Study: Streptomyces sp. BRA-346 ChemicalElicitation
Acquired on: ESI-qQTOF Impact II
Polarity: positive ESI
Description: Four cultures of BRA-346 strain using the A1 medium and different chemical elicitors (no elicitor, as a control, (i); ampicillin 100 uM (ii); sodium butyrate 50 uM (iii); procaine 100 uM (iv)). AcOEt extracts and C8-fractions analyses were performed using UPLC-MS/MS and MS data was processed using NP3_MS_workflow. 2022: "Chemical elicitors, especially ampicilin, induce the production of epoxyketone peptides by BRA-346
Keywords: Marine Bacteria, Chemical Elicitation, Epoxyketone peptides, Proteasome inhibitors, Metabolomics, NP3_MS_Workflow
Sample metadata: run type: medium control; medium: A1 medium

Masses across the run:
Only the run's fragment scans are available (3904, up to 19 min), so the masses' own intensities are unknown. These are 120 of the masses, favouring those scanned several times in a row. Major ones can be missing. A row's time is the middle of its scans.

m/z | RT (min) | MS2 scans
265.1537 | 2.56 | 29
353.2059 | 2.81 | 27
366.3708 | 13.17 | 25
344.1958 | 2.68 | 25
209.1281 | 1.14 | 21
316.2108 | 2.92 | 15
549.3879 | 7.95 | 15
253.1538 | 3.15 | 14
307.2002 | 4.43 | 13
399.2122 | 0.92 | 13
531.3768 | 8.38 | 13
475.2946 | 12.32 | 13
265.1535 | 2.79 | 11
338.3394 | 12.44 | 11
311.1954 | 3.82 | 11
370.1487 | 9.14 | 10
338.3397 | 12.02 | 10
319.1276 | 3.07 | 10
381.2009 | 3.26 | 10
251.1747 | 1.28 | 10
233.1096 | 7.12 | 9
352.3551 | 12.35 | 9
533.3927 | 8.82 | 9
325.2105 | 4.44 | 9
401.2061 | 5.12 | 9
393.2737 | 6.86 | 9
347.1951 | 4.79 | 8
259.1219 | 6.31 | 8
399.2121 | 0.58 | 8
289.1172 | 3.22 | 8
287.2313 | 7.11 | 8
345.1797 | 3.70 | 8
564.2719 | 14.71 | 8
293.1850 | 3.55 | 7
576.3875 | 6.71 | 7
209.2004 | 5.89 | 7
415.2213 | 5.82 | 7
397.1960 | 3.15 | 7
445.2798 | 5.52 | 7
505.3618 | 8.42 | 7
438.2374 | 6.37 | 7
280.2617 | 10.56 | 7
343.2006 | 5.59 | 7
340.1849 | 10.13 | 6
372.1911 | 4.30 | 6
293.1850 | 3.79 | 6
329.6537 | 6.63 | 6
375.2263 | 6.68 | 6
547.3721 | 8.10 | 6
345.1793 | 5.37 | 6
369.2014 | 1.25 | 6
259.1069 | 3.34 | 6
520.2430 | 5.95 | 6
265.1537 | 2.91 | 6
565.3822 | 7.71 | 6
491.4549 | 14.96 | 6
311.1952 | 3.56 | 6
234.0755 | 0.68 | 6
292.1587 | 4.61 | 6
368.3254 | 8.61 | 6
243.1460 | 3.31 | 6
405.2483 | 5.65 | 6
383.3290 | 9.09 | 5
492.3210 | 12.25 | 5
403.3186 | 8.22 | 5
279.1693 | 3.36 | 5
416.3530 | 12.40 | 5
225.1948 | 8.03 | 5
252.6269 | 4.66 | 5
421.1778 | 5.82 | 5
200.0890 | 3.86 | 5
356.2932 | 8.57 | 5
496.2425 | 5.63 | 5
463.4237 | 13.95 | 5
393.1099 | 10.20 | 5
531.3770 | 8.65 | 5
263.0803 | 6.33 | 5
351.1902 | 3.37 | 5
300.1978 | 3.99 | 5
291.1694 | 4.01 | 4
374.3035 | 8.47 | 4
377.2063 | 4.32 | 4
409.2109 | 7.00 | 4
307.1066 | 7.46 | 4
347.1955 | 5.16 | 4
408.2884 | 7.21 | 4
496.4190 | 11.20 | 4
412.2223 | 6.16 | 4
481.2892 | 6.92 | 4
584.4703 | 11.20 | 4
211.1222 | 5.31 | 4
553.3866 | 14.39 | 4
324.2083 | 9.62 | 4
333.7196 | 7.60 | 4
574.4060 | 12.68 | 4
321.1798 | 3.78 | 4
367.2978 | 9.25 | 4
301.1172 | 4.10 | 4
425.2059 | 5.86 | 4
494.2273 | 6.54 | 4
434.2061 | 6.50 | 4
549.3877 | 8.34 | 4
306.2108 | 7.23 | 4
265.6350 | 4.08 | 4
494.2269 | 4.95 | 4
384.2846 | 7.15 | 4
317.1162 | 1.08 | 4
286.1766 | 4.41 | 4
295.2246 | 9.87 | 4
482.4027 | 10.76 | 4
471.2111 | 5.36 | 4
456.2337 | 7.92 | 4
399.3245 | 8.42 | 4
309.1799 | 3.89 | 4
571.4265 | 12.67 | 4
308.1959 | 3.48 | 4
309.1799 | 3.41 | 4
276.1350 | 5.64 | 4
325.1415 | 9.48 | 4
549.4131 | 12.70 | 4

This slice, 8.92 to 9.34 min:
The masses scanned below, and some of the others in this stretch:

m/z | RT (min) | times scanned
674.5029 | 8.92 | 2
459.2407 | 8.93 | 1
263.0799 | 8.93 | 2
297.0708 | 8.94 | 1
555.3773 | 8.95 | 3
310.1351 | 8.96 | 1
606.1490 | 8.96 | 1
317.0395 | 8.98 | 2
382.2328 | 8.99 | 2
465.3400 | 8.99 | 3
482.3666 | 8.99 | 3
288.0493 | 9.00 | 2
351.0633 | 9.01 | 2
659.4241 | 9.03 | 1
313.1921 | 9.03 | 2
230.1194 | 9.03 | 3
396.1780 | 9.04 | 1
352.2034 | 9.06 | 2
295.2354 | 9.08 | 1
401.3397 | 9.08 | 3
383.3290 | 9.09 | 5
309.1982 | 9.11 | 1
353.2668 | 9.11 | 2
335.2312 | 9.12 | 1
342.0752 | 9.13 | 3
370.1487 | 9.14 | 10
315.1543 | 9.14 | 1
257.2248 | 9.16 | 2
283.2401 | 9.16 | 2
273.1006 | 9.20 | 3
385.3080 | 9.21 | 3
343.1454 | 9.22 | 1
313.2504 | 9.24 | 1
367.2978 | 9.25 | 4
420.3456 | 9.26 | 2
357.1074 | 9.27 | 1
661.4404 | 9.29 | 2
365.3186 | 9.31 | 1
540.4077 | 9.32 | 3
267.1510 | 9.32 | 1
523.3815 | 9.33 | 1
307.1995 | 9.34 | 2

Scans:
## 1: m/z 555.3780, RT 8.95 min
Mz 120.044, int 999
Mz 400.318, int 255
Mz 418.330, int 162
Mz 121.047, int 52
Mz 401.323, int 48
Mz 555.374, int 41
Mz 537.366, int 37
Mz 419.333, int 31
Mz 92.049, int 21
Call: Ion C33H51N2O5+, likely [M+H]+ of C33H50N2O5; structure open.
Annotated peaks:
400.318 C26H42NO2+
418.330 C26H44NO3+
555.374 C33H51N2O5+ precursor

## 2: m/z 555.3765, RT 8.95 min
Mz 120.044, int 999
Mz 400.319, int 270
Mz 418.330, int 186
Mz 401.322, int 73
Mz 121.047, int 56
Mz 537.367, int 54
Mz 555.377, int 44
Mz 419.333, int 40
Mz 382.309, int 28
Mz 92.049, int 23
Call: Ion C33H51N2O5+, likely [M+H]+ of C33H50N2O5; structure open.
Annotated peaks:
400.319 C26H42NO2+
418.330 C26H44NO3+
537.367 C33H49N2O4+ (loss of H2O)
555.377 C33H51N2O5+ precursor

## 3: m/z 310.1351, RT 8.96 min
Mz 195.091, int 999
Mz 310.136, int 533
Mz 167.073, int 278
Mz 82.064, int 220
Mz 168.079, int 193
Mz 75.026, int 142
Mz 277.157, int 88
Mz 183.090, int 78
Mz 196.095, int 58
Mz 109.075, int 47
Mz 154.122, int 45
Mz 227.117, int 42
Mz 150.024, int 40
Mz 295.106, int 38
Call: Ion formula probably C18H20N3S+.
Annotated peaks:
75.026 C3H7S+
82.064 C5H8N+
109.075 C6H9N2+
168.079 C12H10N+
183.090 C12H11N2+
195.091 C13H11N2+
310.136 C18H20N3S+ precursor

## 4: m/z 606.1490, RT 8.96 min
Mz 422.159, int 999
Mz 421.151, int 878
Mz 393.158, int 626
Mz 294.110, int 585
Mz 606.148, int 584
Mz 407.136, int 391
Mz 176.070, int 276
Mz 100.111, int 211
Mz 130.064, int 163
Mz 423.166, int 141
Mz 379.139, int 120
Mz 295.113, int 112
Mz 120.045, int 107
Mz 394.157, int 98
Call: By mass alone: 130.064 C9H8N+, 100.111 C6H14N+. No formula scored well. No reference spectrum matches.

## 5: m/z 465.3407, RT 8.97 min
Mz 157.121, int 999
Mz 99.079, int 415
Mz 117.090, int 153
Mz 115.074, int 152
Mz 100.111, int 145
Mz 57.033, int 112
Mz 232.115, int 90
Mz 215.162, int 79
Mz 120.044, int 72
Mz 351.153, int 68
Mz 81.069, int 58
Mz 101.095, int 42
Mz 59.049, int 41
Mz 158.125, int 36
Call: Ion formula probably C24H49O8+. Likely class: Organooxygen compounds.
Annotated peaks:
57.033 C3H5O+
59.049 C3H7O+
81.069 C6H9+
99.079 C6H11O+
101.095 C6H13O+
115.074 C6H11O2+
117.090 C6H13O2+
157.121 C9H17O2+
215.162 C12H23O3+

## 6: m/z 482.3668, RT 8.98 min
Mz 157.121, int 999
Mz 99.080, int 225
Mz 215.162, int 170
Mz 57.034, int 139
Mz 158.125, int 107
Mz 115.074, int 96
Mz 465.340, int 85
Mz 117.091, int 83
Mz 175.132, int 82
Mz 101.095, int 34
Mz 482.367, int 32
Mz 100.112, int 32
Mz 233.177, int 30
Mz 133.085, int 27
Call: Ion C24H52NO8+, likely [M+NH4]+ of C24H48O8; structure open. Likely class: Organooxygen compounds.
Possible structures for C24H48O8 [M+NH4]+ (probability):
C=CCOCC(C)OCC(C)OCC(C)OCC(C)OCC(C)OCC(C)OCC(C)O (in silico) (18%)
C=CCOC(C)COC(C)COC(C)COC(C)COC(C)COC(C)COC(C)CO (in silico) (3%)
something else (79%)
Annotated peaks:
57.034 C3H5O+
99.080 C6H11O+
115.074 C6H11O2+
117.091 C6H13O2+
157.121 C9H17O2+
175.132 C9H19O3+
215.162 C12H23O3+
465.340 C24H49O8+ (loss of NH3)
482.367 C24H52NO8+ precursor

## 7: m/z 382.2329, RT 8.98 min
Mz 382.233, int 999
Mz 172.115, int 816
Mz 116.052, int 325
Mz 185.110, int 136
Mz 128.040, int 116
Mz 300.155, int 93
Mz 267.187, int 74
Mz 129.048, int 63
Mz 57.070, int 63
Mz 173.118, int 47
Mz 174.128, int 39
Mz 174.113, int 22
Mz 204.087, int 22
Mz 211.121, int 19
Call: By mass alone: 57.070 C4H9+. Tentative formulas, best first: C20H36N3S2+ 0.12. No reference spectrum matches.

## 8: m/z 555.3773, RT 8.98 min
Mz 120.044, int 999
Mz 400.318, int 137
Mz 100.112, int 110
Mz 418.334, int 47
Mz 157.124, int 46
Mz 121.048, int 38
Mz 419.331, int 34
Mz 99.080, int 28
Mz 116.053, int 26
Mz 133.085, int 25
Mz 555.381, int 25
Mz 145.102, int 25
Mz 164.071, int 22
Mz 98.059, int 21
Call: Ion C33H51N2O5+, likely [M+H]+ of C33H50N2O5; structure open.
Annotated peaks:
100.112 C6H14N+
400.318 C26H42NO2+
555.381 C33H51N2O5+ precursor

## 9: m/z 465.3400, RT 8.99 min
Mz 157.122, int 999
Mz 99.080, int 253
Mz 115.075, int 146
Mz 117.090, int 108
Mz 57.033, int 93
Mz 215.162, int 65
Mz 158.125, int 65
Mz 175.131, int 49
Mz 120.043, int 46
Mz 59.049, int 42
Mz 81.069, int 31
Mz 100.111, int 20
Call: Comes out with scan 6, and together they fit one molecule, C24H48O8, as [M+NH4]+ there and [M+H]+ here. That would make the ion C24H49O8+.
Annotated peaks:
57.033 C3H5O+
59.049 C3H7O+
99.080 C6H11O+
115.075 C6H11O2+
117.090 C6H13O2+
157.122 C9H17O2+
175.131 C9H19O3+
215.162 C12H23O3+

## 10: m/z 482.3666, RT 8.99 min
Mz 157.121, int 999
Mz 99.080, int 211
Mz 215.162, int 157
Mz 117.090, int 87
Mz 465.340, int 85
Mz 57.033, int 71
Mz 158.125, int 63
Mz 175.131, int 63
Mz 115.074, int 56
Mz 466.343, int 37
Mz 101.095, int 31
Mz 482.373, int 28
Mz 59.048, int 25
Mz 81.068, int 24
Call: Ion C24H52NO8+, likely [M+NH4]+ of C24H48O8; structure open.
Possible structures for C24H48O8 [M+NH4]+ (probability):
C=CCOCC(C)OCC(C)OCC(C)OCC(C)OCC(C)OCC(C)OCC(C)O (in silico) (16%)
1,5,9,13,17,21,25,29-octaoxacyclodotriacontane, C1COCCCOCCCOCCCOCCCOCCCOCCCOCCCOC1 (5%)
CCC(C)(C)C(=O)OCCCOCCCOCCCOCCCOCCCOCCCO (5%)
something else (74%)
Annotated peaks:
57.033 C3H5O+
99.080 C6H11O+
115.074 C6H11O2+
117.090 C6H13O2+
157.121 C9H17O2+
175.131 C9H19O3+
215.162 C12H23O3+
465.340 C24H49O8+ (loss of NH3)

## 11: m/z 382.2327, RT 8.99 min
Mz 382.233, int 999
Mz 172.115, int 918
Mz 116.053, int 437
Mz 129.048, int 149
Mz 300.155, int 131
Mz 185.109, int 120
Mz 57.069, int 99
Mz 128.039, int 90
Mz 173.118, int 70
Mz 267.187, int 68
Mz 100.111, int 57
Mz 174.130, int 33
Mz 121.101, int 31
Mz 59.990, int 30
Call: By mass alone: 100.111 C6H14N+, 57.069 C4H9+. Tentative formulas, best first: C20H36N3S2+ 0.11. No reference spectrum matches.

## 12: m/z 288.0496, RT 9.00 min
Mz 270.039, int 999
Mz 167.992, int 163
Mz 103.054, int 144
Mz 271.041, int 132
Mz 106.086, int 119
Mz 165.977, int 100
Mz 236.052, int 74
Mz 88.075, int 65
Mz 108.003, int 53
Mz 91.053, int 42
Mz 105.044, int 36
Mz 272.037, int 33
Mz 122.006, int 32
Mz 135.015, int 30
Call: Tentatively 2-(1,3-benzothiazol-2-ylsulfanyl)-1-phenylethanol, OC(CSc1nc2ccccc2s1)c1ccccc1 (C15H13NOS2, [M+H]+). Likely class: Benzothiazoles.
Possible structures for C15H13NOS2 [M+H]+ (probability):
2-(1,3-benzothiazol-2-ylsulfanyl)-1-phenylethanol, OC(CSc1nc2ccccc2s1)c1ccccc1 (61%)
something else (39%)
Annotated peaks:
91.053 C7H7+
103.054 C8H7+
165.977 C7H4NS2+
167.992 C7H6NS2+
236.052 C15H10NS+
270.039 C15H12NS2+ (loss of H2O)

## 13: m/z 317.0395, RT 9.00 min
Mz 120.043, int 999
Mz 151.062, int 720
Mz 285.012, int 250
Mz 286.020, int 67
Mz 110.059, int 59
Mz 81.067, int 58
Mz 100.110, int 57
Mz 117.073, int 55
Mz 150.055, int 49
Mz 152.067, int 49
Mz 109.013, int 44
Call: Losses from the precursor: CH4O to 285.012. Tentative formulas, best first: C15H13N2O2S2+ 0.65. The first would be C15H12N2O2S2 as [M+H]+. Under C15H13N2O2S2+: peaks explained: 285.012 C14H9N2OS2+, 150.055 C8H8NO2+, 110.059 C6H8NO+. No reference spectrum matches.

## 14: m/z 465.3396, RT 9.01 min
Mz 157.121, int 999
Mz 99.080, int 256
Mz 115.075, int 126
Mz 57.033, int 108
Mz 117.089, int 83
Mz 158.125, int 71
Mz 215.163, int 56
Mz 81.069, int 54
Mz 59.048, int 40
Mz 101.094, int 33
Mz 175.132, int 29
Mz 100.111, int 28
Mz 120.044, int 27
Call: Appears at about the same time as scan 6, and the two masses fit one molecule, C24H48O8, as [M+NH4]+ there and [M+H]+ here. So this ion is probably C24H49O8+.
Annotated peaks:
57.033 C3H5O+
81.069 C6H9+
99.080 C6H11O+
115.075 C6H11O2+
117.089 C6H13O2+
157.121 C9H17O2+
215.163 C12H23O3+

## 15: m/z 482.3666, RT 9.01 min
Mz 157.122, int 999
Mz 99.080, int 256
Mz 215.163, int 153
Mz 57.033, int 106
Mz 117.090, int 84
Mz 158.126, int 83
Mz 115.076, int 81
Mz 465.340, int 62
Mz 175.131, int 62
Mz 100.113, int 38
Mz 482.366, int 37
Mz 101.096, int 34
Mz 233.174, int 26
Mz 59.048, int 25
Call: Ion C24H52NO8+, likely [M+NH4]+ of C24H48O8; structure open. Likely class: Organooxygen compounds.
Possible structures for C24H48O8 [M+NH4]+ (probability):
C=CCOCC(C)OCC(C)OCC(C)OCC(C)OCC(C)OCC(C)OCC(C)O (in silico) (18%)
C=CCOC(C)COC(C)COC(C)COC(C)COC(C)COC(C)COC(C)CO (in silico) (3%)
something else (79%)
Annotated peaks:
57.033 C3H5O+
99.080 C6H11O+
115.076 C6H11O2+
117.090 C6H13O2+
157.122 C9H17O2+
175.131 C9H19O3+
215.163 C12H23O3+
465.340 C24H49O8+ (loss of NH3)
482.366 C24H52NO8+ precursor

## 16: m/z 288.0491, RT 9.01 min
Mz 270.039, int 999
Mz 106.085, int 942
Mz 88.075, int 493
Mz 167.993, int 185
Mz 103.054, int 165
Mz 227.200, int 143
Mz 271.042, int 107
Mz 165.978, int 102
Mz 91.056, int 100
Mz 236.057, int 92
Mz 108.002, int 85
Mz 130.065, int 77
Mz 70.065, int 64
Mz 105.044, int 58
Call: The ion is C15H14NOS2+. This scan alone may not settle the call.

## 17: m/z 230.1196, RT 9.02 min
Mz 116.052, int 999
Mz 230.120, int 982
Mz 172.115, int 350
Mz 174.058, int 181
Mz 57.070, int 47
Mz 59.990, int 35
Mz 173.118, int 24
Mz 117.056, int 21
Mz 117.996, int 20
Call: Level 4: C11H19NO2S | [M+H]+.
Annotated peaks:
57.070 C4H9+
116.052 C5H10NS+
172.115 C9H18NS+ (loss of C2H2O2)
174.058 C7H12NO2S+ (loss of C4H8)
230.120 C11H20NO2S+ precursor

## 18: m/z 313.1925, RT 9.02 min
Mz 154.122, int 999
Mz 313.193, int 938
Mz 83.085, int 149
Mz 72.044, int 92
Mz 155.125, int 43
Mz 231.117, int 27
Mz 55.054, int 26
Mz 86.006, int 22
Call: Tentative formulas, best first: C16H29N2O2S+ 0.74. The first would be C16H28N2O2S as [M+H]+. Under C16H29N2O2S+: peaks explained: 154.122 C9H16NO+, 83.085 C6H11+, 72.044 C3H6NO+. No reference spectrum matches.

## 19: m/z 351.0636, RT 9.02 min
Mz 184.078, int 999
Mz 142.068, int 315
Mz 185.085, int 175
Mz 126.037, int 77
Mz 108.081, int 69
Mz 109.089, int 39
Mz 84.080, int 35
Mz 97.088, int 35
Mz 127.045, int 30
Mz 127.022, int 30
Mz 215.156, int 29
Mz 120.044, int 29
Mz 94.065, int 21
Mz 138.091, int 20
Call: By mass alone: 108.081 C7H10N+. Tentative formulas, best first: C15H15N2O6S+ 0.18. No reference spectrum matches.

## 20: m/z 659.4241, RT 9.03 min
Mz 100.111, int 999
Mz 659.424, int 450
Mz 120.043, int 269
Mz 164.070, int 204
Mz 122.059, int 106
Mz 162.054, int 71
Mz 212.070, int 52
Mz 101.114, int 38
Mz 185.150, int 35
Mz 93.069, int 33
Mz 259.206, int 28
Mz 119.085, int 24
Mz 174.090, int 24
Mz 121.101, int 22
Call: By mass alone: 100.111 C6H14N+. Tentative formulas, best first: C37H59N2O8+ 0.09. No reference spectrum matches.

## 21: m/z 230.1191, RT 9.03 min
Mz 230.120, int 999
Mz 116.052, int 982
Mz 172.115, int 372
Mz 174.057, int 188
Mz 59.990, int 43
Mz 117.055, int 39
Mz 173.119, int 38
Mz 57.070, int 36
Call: Losses from the precursor: C4H8 to 174.057. Tentative formulas, best first: C11H20NO2S+ 0.90. The first would be C11H19NO2S as [M+H]+. Under C11H20NO2S+: assigned product ions: 174.057 C7H12NO2S+, 172.115 C9H18NS+, 116.052 C5H10NS+, 59.990 CH2NS+. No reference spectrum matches.

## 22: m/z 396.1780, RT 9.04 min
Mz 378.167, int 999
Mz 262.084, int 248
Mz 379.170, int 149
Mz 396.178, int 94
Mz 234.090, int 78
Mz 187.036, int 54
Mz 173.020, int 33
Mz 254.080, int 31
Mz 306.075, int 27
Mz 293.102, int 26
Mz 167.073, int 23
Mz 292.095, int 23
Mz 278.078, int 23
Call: Losses from the precursor: H2O to 378.167. Tentative formulas, best first: C15H30N3O7S+ 0.16. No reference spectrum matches.

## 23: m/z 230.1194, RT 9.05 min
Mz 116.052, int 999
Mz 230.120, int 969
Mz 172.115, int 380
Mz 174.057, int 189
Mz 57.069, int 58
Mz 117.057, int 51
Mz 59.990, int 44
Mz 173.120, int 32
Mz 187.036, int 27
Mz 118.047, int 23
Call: Formula C11H19NO2S ([M+H]+), rings plus double bonds: 3. No structure assigned.
Annotated peaks:
57.069 C4H9+
59.990 CH2NS+
116.052 C5H10NS+
172.115 C9H18NS+ (loss of C2H2O2)
174.057 C7H12NO2S+ (loss of C4H8)
230.120 C11H20NO2S+ precursor

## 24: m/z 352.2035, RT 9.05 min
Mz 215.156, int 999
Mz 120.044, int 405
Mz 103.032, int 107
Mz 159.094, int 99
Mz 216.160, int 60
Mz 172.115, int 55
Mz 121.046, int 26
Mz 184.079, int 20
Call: Ion formula probably C18H30N3O2S+.
Annotated peaks:
103.032 C3H7N2S+
159.094 C7H15N2S+
172.115 C9H18NS+
215.156 C11H23N2S+

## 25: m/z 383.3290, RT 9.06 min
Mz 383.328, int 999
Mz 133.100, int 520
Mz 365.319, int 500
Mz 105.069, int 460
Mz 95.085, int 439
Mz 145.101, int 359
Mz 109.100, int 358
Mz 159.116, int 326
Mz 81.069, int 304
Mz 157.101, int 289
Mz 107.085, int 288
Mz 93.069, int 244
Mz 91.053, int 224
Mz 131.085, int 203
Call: The ion is C27H43O+. Likely class: Steroids and steroid derivatives.
Annotated peaks:
81.069 C6H9+
91.053 C7H7+
93.069 C7H9+
95.085 C7H11+
105.069 C8H9+
107.085 C8H11+
109.100 C8H13+
131.085 C10H11+
133.100 C10H13+
145.101 C11H13+
157.101 C12H13+
159.116 C12H15+
365.319 C27H41+ (loss of H2O)
383.328 C27H43O+ precursor

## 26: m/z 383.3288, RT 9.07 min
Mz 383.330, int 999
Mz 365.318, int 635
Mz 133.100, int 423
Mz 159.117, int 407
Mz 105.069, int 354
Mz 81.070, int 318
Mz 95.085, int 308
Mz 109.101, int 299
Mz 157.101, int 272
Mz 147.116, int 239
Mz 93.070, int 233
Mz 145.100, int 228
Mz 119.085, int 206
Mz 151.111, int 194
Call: The ion is C27H43O+. Likely class: Steroids and steroid derivatives.
Annotated peaks:
81.070 C6H9+
93.070 C7H9+
95.085 C7H11+
105.069 C8H9+
109.101 C8H13+
119.085 C9H11+
133.100 C10H13+
145.100 C11H13+
147.116 C11H15+
151.111 C10H15O+
157.101 C12H13+
159.117 C12H15+
365.318 C27H41+ (loss of H2O)
383.330 C27H43O+ precursor

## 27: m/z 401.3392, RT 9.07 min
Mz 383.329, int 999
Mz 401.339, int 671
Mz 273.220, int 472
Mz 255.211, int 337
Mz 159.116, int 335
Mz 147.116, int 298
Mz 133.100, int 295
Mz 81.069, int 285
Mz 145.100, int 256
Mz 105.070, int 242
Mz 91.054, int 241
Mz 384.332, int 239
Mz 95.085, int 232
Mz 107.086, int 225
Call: The ion is C27H45O2+. Likely class: Steroids and steroid derivatives.
Annotated peaks:
81.069 C6H9+
91.054 C7H7+
95.085 C7H11+
105.070 C8H9+
107.086 C8H11+
133.100 C10H13+
145.100 C11H13+
147.116 C11H15+
159.116 C12H15+
255.211 C19H27+
273.220 C19H29O+
383.329 C27H43O+ (loss of H2O)
401.339 C27H45O2+ precursor

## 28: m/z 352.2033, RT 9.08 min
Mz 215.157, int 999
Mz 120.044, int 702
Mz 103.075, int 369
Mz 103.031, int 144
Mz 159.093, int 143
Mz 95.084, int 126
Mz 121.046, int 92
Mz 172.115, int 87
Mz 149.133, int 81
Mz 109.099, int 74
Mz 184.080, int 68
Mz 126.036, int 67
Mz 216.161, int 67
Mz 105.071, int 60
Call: Ion formula probably C18H30N3O2S+.
Annotated peaks:
95.084 C7H11+
103.031 C3H7N2S+
103.075 C5H11O2+
105.071 C8H9+
109.099 C8H13+
126.036 C6H8NS+
149.133 C11H17+
159.093 C7H15N2S+
172.115 C9H18NS+
215.157 C11H23N2S+

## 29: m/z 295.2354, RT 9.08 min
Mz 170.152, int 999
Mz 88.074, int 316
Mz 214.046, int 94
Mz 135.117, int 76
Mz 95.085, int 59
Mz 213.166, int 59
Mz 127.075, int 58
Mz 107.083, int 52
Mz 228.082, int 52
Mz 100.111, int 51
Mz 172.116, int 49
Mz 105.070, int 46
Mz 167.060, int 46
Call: Tentative formulas, best first: C17H31N2O2+ 0.66. Under C17H31N2O2+: peaks explained: 170.152 C10H20NO+, 127.075 C7H11O2+, 105.070 C8H9+, 100.111 C6H14N+, 95.085 C7H11+, 88.074 C4H10NO+. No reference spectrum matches.

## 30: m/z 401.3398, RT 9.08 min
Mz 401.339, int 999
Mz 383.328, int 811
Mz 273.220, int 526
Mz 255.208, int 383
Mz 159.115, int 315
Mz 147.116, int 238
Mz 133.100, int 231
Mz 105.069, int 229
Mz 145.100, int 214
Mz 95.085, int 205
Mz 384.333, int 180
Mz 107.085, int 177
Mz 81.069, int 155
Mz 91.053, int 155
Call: The ion is C27H45O2+. Likely class: Steroids and steroid derivatives.
Annotated peaks:
81.069 C6H9+
91.053 C7H7+
95.085 C7H11+
105.069 C8H9+
107.085 C8H11+
133.100 C10H13+
145.100 C11H13+
147.116 C11H15+
159.115 C12H15+
255.208 C19H27+
273.220 C19H29O+
383.328 C27H43O+ (loss of H2O)
401.339 C27H45O2+ precursor

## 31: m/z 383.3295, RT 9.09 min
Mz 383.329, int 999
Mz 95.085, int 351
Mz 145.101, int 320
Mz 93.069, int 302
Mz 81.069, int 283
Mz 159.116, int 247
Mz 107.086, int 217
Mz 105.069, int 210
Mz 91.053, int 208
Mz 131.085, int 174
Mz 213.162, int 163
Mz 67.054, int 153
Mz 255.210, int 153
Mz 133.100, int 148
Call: The ion is C27H43O+. Likely class: Steroids and steroid derivatives.
Annotated peaks:
67.054 C5H7+
81.069 C6H9+
91.053 C7H7+
93.069 C7H9+
95.085 C7H11+
105.069 C8H9+
107.086 C8H11+
131.085 C10H11+
133.100 C10H13+
145.101 C11H13+
159.116 C12H15+
213.162 C16H21+
255.210 C19H27+
383.329 C27H43O+ precursor

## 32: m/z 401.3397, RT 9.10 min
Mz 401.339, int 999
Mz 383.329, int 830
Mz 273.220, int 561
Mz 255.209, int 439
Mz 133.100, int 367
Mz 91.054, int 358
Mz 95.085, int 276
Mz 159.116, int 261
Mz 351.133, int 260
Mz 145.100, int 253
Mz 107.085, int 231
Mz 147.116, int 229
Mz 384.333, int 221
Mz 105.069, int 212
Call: The ion is C27H45O2+. Likely class: Steroids and steroid derivatives.
Annotated peaks:
91.054 C7H7+
95.085 C7H11+
105.069 C8H9+
107.085 C8H11+
133.100 C10H13+
145.100 C11H13+
147.116 C11H15+
159.116 C12H15+
255.209 C19H27+
273.220 C19H29O+
383.329 C27H43O+ (loss of H2O)
401.339 C27H45O2+ precursor

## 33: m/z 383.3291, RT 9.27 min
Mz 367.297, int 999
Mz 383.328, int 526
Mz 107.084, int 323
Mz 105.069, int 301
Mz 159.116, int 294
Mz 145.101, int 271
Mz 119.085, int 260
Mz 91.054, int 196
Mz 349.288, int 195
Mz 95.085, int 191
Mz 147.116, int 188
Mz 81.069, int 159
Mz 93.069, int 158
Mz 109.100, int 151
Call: The ion is C27H43O+.
Annotated peaks:
81.069 C6H9+
91.054 C7H7+
93.069 C7H9+
95.085 C7H11+
105.069 C8H9+
107.084 C8H11+
109.100 C8H13+
119.085 C9H11+
145.101 C11H13+
147.116 C11H15+
159.116 C12H15+
349.288 C26H37+
367.297 C26H39O+ (loss of CH4)
383.328 C27H43O+ precursor

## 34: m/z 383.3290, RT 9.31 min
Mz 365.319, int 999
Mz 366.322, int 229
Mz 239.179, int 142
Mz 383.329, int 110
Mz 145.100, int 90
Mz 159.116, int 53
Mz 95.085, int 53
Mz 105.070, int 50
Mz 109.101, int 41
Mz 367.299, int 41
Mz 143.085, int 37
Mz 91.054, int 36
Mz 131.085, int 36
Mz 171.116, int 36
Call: Ion C27H43O+, likely [M+H-2H2O]+ of C27H46O3; structure open. Likely class: Steroids and steroid derivatives.
Annotated peaks:
95.085 C7H11+
105.070 C8H9+
109.101 C8H13+
145.100 C11H13+
159.116 C12H15+
239.179 C18H23+
365.319 C27H41+ (loss of H2O)
367.299 C26H39O+ (loss of CH4)
383.329 C27H43O+ precursor

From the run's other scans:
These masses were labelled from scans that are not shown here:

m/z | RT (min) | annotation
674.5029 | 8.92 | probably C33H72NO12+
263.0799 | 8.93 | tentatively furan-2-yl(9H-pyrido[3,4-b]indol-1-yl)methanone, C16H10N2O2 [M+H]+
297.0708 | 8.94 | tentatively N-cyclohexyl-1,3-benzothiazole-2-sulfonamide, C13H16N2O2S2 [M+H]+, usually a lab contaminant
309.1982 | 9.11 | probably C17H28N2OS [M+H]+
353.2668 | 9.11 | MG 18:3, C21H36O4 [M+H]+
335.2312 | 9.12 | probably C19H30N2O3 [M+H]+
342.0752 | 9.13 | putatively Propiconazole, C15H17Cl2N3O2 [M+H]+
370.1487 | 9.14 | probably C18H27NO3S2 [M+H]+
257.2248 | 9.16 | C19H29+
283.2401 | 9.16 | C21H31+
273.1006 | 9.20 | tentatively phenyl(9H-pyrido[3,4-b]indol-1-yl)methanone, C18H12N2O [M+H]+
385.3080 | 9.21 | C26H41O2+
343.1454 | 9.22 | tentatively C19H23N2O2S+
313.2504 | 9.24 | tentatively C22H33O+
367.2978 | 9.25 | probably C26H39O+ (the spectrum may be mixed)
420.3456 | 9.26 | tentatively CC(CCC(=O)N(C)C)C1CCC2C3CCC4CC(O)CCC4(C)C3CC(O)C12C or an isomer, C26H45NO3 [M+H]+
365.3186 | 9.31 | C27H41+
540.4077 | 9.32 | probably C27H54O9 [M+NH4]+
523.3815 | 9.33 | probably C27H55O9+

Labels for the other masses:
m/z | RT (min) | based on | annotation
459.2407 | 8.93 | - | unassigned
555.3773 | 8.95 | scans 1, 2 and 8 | probably C33H50N2O5 [M+H]+
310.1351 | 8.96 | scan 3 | tentatively C18H20N3S+
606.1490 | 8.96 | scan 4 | unassigned
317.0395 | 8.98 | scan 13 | unassigned
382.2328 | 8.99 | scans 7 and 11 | unassigned
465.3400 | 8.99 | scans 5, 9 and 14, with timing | probably [M+H]+ of the molecule that gives 482.3666 (C24H48O8)
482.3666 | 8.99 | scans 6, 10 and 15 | probably C24H48O8 [M+NH4]+
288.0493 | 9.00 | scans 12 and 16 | tentatively 2-(1,3-benzothiazol-2-ylsulfanyl)-1-phenylethanol, C15H13NOS2 [M+H]+
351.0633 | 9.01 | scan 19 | unassigned
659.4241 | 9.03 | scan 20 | unassigned
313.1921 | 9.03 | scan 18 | unassigned
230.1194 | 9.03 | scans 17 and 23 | probably C11H19NO2S [M+H]+
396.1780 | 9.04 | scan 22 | unassigned
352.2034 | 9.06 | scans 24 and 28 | tentatively C18H30N3O2S+
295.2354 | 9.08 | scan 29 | unassigned
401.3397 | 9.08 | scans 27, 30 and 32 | C27H45O2+
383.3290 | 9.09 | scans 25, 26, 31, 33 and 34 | probably C27H46O3 [M+H-2H2O]+
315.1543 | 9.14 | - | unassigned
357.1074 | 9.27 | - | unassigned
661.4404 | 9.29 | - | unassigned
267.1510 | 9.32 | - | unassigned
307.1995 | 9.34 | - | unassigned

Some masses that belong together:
- At 8.99 min, 2 masses probably come from one molecule, C24H48O8: 482.3666 [M+NH4]+ and 465.3400 [M+H]+.